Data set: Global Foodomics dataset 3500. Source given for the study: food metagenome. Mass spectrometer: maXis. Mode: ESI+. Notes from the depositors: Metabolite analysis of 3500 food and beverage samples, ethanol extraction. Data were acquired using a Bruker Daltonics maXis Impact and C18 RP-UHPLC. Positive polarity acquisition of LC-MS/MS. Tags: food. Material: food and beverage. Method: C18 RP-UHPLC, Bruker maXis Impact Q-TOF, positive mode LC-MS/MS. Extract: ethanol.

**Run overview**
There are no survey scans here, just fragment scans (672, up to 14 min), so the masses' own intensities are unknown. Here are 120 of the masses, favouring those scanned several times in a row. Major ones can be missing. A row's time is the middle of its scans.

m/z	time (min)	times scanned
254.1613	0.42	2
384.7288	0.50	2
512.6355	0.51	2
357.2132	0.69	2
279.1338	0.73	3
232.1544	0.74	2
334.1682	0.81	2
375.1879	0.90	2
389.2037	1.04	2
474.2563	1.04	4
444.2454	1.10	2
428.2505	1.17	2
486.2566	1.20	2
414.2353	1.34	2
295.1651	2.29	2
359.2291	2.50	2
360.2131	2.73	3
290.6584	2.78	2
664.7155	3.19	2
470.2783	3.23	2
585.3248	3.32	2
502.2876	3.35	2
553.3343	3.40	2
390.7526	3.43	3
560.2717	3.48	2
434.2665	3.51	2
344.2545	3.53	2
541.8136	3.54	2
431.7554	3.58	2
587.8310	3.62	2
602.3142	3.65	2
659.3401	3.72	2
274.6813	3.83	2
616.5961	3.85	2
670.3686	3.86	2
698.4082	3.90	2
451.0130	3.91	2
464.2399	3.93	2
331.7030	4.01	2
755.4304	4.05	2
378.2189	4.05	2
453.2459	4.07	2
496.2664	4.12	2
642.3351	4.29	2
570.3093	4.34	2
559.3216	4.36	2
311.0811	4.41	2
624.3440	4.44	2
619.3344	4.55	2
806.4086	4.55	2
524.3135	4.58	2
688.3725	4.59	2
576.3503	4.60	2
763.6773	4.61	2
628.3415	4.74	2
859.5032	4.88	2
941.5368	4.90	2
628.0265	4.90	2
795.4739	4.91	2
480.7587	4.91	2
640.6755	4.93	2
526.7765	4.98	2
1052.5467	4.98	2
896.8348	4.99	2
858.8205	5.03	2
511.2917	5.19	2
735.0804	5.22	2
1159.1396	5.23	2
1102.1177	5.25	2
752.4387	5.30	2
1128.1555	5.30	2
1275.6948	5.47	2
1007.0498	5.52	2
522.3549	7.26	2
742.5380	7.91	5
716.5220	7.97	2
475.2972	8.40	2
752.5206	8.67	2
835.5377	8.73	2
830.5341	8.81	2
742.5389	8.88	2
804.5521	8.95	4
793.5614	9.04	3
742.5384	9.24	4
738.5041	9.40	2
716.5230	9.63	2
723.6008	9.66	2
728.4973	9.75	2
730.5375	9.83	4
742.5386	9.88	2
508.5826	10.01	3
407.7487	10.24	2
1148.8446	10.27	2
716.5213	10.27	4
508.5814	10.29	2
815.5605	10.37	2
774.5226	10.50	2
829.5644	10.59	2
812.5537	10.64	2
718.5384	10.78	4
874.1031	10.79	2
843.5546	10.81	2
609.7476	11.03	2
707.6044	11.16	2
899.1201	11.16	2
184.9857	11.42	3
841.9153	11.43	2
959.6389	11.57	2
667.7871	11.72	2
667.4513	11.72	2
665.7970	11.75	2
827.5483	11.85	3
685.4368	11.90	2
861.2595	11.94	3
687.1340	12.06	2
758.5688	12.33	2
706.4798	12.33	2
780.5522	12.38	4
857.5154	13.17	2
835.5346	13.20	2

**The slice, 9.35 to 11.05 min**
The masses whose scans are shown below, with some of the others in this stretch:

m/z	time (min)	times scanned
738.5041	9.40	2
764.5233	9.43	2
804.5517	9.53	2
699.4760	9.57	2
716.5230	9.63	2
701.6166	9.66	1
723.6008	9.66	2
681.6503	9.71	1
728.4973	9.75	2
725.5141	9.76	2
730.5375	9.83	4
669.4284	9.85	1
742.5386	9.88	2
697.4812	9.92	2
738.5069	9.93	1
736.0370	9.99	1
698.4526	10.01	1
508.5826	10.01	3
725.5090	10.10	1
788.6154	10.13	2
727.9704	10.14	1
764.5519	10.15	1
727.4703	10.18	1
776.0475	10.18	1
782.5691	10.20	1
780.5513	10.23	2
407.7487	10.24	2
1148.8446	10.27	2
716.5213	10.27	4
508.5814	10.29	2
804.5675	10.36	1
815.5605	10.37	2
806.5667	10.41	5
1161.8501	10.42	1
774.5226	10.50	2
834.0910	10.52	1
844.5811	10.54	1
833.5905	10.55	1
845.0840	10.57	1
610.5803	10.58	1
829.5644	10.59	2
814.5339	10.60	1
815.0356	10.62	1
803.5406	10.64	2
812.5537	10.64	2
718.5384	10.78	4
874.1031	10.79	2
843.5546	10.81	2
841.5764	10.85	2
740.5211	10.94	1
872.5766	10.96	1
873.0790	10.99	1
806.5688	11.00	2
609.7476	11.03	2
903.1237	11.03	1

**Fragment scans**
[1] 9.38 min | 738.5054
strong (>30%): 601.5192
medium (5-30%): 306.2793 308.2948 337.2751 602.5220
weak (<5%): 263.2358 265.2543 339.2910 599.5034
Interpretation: Likely formula C39H74NO8P ([M+Na]+, ion C39H74NNaO8P+). Likely class: Glycerophospholipids.

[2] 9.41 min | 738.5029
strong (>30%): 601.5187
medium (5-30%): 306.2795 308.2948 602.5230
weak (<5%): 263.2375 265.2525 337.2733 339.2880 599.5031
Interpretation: Likely formula C39H74NO8P ([M+Na]+, ion C39H74NNaO8P+). Likely class: Glycerophospholipids.

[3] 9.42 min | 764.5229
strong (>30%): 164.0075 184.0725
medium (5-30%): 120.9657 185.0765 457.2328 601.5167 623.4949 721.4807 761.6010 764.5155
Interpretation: Best ion formula, uncertain: C41H76NNaO8P+. Likely class: Glycerophospholipids.

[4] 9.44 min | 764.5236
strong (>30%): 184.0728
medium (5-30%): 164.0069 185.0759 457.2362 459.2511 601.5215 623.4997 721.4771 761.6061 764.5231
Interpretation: Fragments: 601.5215 C39H69O4+, 459.2511 C23H40O7P+, 457.2362 C23H38O7P+. Best ion formula, uncertain: C41H76NNaO8P+. Likely class: Glycerophospholipids.

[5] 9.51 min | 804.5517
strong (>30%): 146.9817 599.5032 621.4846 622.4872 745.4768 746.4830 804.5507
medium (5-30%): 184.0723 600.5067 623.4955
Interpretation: Neutral losses: C3H9N to 745.4768. A weak lead: PC 36:4, C44H80NO8P, [M+Na]+.

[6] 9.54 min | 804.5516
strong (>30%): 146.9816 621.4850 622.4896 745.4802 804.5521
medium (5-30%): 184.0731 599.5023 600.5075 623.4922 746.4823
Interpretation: Neutral losses: C3H9N to 745.4802. A weak lead: PC 36:4, C44H80NO8P, [M+Na]+.

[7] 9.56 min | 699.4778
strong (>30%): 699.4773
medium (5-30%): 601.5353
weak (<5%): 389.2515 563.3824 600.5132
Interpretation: Best ion formula, uncertain: C39H70O8P+. The selected precursor is its M+2 isotope peak.

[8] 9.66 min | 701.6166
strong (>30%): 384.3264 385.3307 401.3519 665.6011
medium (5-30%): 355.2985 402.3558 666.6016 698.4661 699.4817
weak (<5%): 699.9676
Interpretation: Best ion formula, uncertain: C44H81N2O4+. Likely class: Fatty Acyls.
Possible structures for C44H80N2O4 [M+H]+ (probability): CCCCCCC(O)CCCCCCCCCCC(=O)NCc1cccc(CNC(=O)CCCCCCCCCCC(O)CCCCCC)c1: 0.28; CCCCCCC(O)CCCCCCCCCCC(=O)NCc1ccc(CNC(=O)CCCCCCCCCCC(O)CCCCCC)cc1: 0.17; CCCCCCCC(O)CCCCCCCCCC(=O)NCc1cccc(CNC(=O)CCCCCCCCCC(O)CCCCCCC)c1: 0.03; none of these: 0.52

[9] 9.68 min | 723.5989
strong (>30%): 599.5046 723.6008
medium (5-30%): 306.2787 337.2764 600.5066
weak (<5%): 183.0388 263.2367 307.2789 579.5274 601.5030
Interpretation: Best ion formula, uncertain: C44H80N2NaO4+. This ion alone may not settle the call.

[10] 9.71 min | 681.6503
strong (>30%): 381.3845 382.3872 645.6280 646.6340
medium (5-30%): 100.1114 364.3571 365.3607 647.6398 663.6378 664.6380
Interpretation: Neutral losses: H2O to 663.6378, 2 H2O to 645.6280. Peaks explained: 663.6378 C42H83N2O3+, 645.6280 C42H81N2O2+, 381.3845 C24H49N2O+, 364.3571 C24H46NO+, 100.1114 C6H14N+. Tentatively CCCCCCC(O)CCCCCCCCCCC(=O)NCCCCCCNC(=O)CCCCCCCCCCC(O)CCCCCC or a related isomer (C42H84N2O4, [M+H]+). Likely class: Fatty Acyls.

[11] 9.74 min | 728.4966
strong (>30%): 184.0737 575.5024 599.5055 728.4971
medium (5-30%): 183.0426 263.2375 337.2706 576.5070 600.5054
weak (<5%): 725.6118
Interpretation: No confident match or formula.

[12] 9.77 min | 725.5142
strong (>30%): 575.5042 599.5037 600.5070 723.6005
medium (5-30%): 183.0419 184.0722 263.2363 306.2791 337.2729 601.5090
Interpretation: Assigned product ions: 599.5037 C39H67O4+, 575.5042 C37H67O4+, 337.2729 C21H37O3+, 183.0419 C5H12O5P+. Tentatively CCCCCC=CCC=CCCCCCCCC(=O)OCC(COP(=O)(O)OCC)OC(=O)CCCCCCCC=CCC=CCCCCC or a related isomer (C41H73O8P, [M+H]+).

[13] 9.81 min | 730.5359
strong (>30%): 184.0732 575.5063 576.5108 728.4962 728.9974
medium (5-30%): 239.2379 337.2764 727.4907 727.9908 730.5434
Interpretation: Assigned product ions: 239.2379 C16H31O+, 184.0732 C5H15NO4P+. PC 32:2, C40H76NO8P, [M+H]+; phosphatidylcholine by its class-specific fragments. Sum composition; the individual chains are not resolved.

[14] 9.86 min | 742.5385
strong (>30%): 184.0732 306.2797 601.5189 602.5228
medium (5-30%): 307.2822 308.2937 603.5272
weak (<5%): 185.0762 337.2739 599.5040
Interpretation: Composition C41H77NO8P+; not identified further. Likely class: Glycerophospholipids.

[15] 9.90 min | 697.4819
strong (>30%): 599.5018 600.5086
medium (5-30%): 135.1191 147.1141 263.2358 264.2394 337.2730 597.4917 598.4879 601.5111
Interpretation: Likely formula C39H69O8P ([M+H]+, ion C39H70O8P+). Likely class: Glycerophospholipids. This scan alone may not settle the call.

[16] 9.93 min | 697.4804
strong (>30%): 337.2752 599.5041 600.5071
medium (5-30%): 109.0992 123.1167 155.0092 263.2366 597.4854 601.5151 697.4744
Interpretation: Neutral losses: H3PO4 to 599.5041. A weak lead: PA 36:4, C39H69O8P, [M+H]+.

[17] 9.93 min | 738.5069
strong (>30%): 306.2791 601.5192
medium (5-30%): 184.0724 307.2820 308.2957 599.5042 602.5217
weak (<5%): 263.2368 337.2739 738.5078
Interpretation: Peaks explained: 337.2739 C21H37O3+, 308.2957 C20H38NO+, 306.2791 C20H36NO+, 263.2368 C18H31O+. Likely formula C39H74NO8P ([M+Na]+, ion C39H74NNaO8P+). Likely class: Glycerophospholipids.

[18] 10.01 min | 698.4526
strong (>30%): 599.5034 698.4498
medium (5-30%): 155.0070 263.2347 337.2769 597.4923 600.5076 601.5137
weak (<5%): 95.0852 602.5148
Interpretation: Low-mass fragments fit 95.0852 C7H11+.

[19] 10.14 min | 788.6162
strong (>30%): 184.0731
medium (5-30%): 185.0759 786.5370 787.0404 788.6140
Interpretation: Fragments are those of a phosphatidylcholine. Mass fits PC 36:1, C44H86NO8P, as [M+H]+. Sum composition; the individual chains are not resolved.

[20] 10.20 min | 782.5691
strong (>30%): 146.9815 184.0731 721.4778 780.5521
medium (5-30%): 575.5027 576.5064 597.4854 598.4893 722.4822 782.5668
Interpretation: Best ion formula, uncertain: C44H81NO8P+. Likely class: Glycerophospholipids.

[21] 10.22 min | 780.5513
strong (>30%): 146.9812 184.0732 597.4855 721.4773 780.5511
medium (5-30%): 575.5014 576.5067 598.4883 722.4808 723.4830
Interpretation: Neutral losses: C3H9N to 721.4773. Best ion formula, uncertain: C42H80NNaO8P+. Likely class: Glycerophospholipids.

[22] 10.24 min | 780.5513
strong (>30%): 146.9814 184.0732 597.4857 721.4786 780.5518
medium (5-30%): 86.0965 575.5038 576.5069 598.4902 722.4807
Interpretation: Neutral losses: C3H9N to 721.4786. Assigned product ions: 721.4786 C39H71NaO8P+, 575.5038 C37H67O4+, 146.9814 C2H5NaO4P+, 86.0965 C5H12N+. Best ion formula, uncertain: C42H80NNaO8P+. Likely class: Glycerophospholipids.

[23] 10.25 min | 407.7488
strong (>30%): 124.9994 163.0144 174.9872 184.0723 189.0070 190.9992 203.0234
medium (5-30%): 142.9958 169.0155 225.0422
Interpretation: No confident match or formula.

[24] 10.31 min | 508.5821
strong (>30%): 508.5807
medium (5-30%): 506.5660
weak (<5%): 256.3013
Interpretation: Composition C35H74N+; not identified further.

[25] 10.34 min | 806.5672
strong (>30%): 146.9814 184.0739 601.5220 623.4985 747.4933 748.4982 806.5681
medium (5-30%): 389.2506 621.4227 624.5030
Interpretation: Neutral losses: C3H9N to 747.4933. Best ion formula, uncertain: C46H81NO8P+. Likely class: Glycerophospholipids.

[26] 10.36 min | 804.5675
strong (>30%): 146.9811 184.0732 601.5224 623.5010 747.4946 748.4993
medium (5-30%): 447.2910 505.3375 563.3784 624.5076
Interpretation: No annotation.

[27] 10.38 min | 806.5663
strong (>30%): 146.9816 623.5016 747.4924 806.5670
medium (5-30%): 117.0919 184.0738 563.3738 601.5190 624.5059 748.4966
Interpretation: Neutral losses: C3H9N to 747.4924. Best ion formula, uncertain: C44H82NNaO8P+. Likely class: Glycerophospholipids.

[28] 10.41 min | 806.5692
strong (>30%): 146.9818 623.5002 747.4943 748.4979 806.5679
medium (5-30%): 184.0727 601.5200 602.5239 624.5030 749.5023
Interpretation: Neutral losses: C3H9N to 747.4943. Best ion formula, uncertain: C44H82NNaO8P+. Likely class: Glycerophospholipids.

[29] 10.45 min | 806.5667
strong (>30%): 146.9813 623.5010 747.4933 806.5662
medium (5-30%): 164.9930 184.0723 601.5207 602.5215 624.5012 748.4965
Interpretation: Neutral losses: C3H9N to 747.4933. Best ion formula, uncertain: C44H82NNaO8P+. Likely class: Glycerophospholipids.

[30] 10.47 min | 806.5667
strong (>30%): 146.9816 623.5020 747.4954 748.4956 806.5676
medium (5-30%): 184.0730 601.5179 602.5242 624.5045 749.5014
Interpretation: Neutral losses: C3H9N to 747.4954. Best ion formula, uncertain: C44H82NNaO8P+. Likely class: Glycerophospholipids.

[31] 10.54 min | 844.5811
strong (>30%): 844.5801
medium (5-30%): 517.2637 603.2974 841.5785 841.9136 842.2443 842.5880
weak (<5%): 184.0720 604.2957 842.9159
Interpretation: Best ion formula, uncertain: C47H84NNaO8P+. This ion alone may not settle the call.

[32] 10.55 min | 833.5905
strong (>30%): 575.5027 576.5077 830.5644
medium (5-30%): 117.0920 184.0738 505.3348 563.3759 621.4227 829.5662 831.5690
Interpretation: Best ion formula, uncertain: C48H83NO8P+. The selected precursor is its M+1 isotope peak.

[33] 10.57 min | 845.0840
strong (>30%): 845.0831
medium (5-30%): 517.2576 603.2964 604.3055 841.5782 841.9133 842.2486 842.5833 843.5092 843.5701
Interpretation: Unassigned.

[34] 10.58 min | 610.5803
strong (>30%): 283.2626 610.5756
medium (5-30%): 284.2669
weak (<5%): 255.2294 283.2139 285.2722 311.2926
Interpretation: Best ion formula, uncertain: C38H76NO4+.
Possible structures for C38H76NO4 [M]+ (probability): bis(2-hexadecanoyloxyethyl)-dimethylazanium, CCCCCCCCCCCCCCCC(=O)OCC[N+](C)(C)CCOC(=O)CCCCCCCCCCCCCCC: 0.36; none of these: 0.64

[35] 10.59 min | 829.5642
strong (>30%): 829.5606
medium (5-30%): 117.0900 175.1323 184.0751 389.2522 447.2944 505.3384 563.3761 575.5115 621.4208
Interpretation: No confident match or formula.

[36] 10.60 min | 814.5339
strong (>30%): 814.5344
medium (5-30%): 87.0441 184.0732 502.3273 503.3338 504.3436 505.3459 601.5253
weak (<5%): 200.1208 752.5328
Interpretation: Best ion formula, uncertain: C47H77NO8P+. Likely class: Glycerophospholipids. This scan alone may not settle the call.

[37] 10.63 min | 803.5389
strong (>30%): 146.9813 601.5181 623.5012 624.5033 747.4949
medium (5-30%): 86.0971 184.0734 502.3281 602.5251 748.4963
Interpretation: Low-mass fragments fit 86.0971 C5H12N+.

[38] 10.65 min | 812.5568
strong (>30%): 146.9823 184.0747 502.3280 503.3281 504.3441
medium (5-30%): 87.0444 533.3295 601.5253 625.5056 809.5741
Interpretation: A weak lead: LPC 40:10, C48H78NO7P, [M+H]+. This scan alone may not settle the call.

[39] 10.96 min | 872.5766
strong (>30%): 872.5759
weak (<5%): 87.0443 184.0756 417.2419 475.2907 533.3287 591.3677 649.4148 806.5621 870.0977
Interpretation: Low-mass fragments fit 87.0443 C4H7O2+.

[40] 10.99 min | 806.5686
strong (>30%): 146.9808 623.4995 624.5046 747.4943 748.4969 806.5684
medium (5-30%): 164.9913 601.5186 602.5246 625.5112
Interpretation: Neutral losses: C3H9N to 747.4943. Assigned product ions: 747.4943 C41H73NaO8P+, 164.9913 C2H7NaO5P+, 146.9808 C2H5NaO4P+. Best ion formula, uncertain: C44H82NNaO8P+. Likely class: Glycerophospholipids.

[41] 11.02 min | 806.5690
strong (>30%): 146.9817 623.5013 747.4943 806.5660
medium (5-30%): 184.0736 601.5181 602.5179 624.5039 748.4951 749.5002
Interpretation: Neutral losses: C3H9N to 747.4943. Peaks explained: 747.4943 C41H73NaO8P+, 146.9817 C2H5NaO4P+. Best ion formula, uncertain: C44H82NNaO8P+. Likely class: Glycerophospholipids.

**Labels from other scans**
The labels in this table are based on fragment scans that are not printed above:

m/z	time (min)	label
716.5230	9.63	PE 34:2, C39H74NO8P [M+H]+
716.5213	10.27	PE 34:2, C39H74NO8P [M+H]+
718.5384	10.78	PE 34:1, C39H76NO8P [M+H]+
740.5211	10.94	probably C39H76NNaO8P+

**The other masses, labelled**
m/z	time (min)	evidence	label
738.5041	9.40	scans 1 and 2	probably C39H74NO8P [M+Na]+
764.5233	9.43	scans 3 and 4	tentatively C41H76NNaO8P+
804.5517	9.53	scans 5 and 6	tentatively PC 36:4, C44H80NO8P [M+Na]+
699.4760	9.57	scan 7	perhaps an isotope peak of C39H70O8P+
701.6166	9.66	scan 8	tentatively C44H81N2O4+
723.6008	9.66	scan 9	tentatively C44H80N2NaO4+
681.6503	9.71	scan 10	tentatively CCCCCCC(O)CCCCCCCCCCC(=O)NCCCCCCNC(=O)CCCCCCCCCCC(O)CCCCCC or an isomer, C42H84N2O4 [M+H]+, usually a lab contaminant
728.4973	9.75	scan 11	not assigned
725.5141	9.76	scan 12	tentatively CCCCCC=CCC=CCCCCCCCC(=O)OCC(COP(=O)(O)OCC)OC(=O)CCCCCCCC=CCC=CCCCCC or an isomer, C41H73O8P [M+H]+
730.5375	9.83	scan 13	PC 32:2, C40H76NO8P [M+H]+
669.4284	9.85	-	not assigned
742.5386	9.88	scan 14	C41H77NO8P+
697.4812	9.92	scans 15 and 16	tentatively PA 36:4, C39H69O8P [M+H]+
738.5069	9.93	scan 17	probably C39H74NO8P [M+Na]+
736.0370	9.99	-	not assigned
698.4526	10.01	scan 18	not assigned
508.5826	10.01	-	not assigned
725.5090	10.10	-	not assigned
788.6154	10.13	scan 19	PC 36:1, C44H86NO8P [M+H]+
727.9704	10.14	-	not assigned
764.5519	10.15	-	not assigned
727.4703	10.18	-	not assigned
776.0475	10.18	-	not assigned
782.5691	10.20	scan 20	tentatively C44H81NO8P+
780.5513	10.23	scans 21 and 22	tentatively C42H80NNaO8P+
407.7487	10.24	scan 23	not assigned
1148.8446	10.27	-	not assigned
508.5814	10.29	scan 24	probably C35H74N+
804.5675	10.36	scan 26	not assigned
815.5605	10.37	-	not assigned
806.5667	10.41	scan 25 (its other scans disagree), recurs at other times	tentatively C46H81NO8P+ (perhaps background, or a peak's tail)
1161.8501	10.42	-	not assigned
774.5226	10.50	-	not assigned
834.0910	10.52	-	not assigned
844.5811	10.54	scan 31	tentatively C47H84NNaO8P+
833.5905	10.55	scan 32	perhaps an isotope peak of C48H83NO8P+
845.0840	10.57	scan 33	not assigned
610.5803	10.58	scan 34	tentatively C38H76NO4+
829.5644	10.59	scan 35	not assigned
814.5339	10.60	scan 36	tentatively C47H77NO8P+
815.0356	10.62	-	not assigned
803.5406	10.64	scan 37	not assigned
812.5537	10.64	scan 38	tentatively LPC 40:10, C48H78NO7P [M+H]+
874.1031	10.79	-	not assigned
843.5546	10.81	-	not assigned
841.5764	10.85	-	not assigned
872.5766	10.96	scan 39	not assigned
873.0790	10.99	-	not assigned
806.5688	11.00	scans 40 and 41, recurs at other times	tentatively C44H82NNaO8P+ (perhaps background, or a peak's tail)
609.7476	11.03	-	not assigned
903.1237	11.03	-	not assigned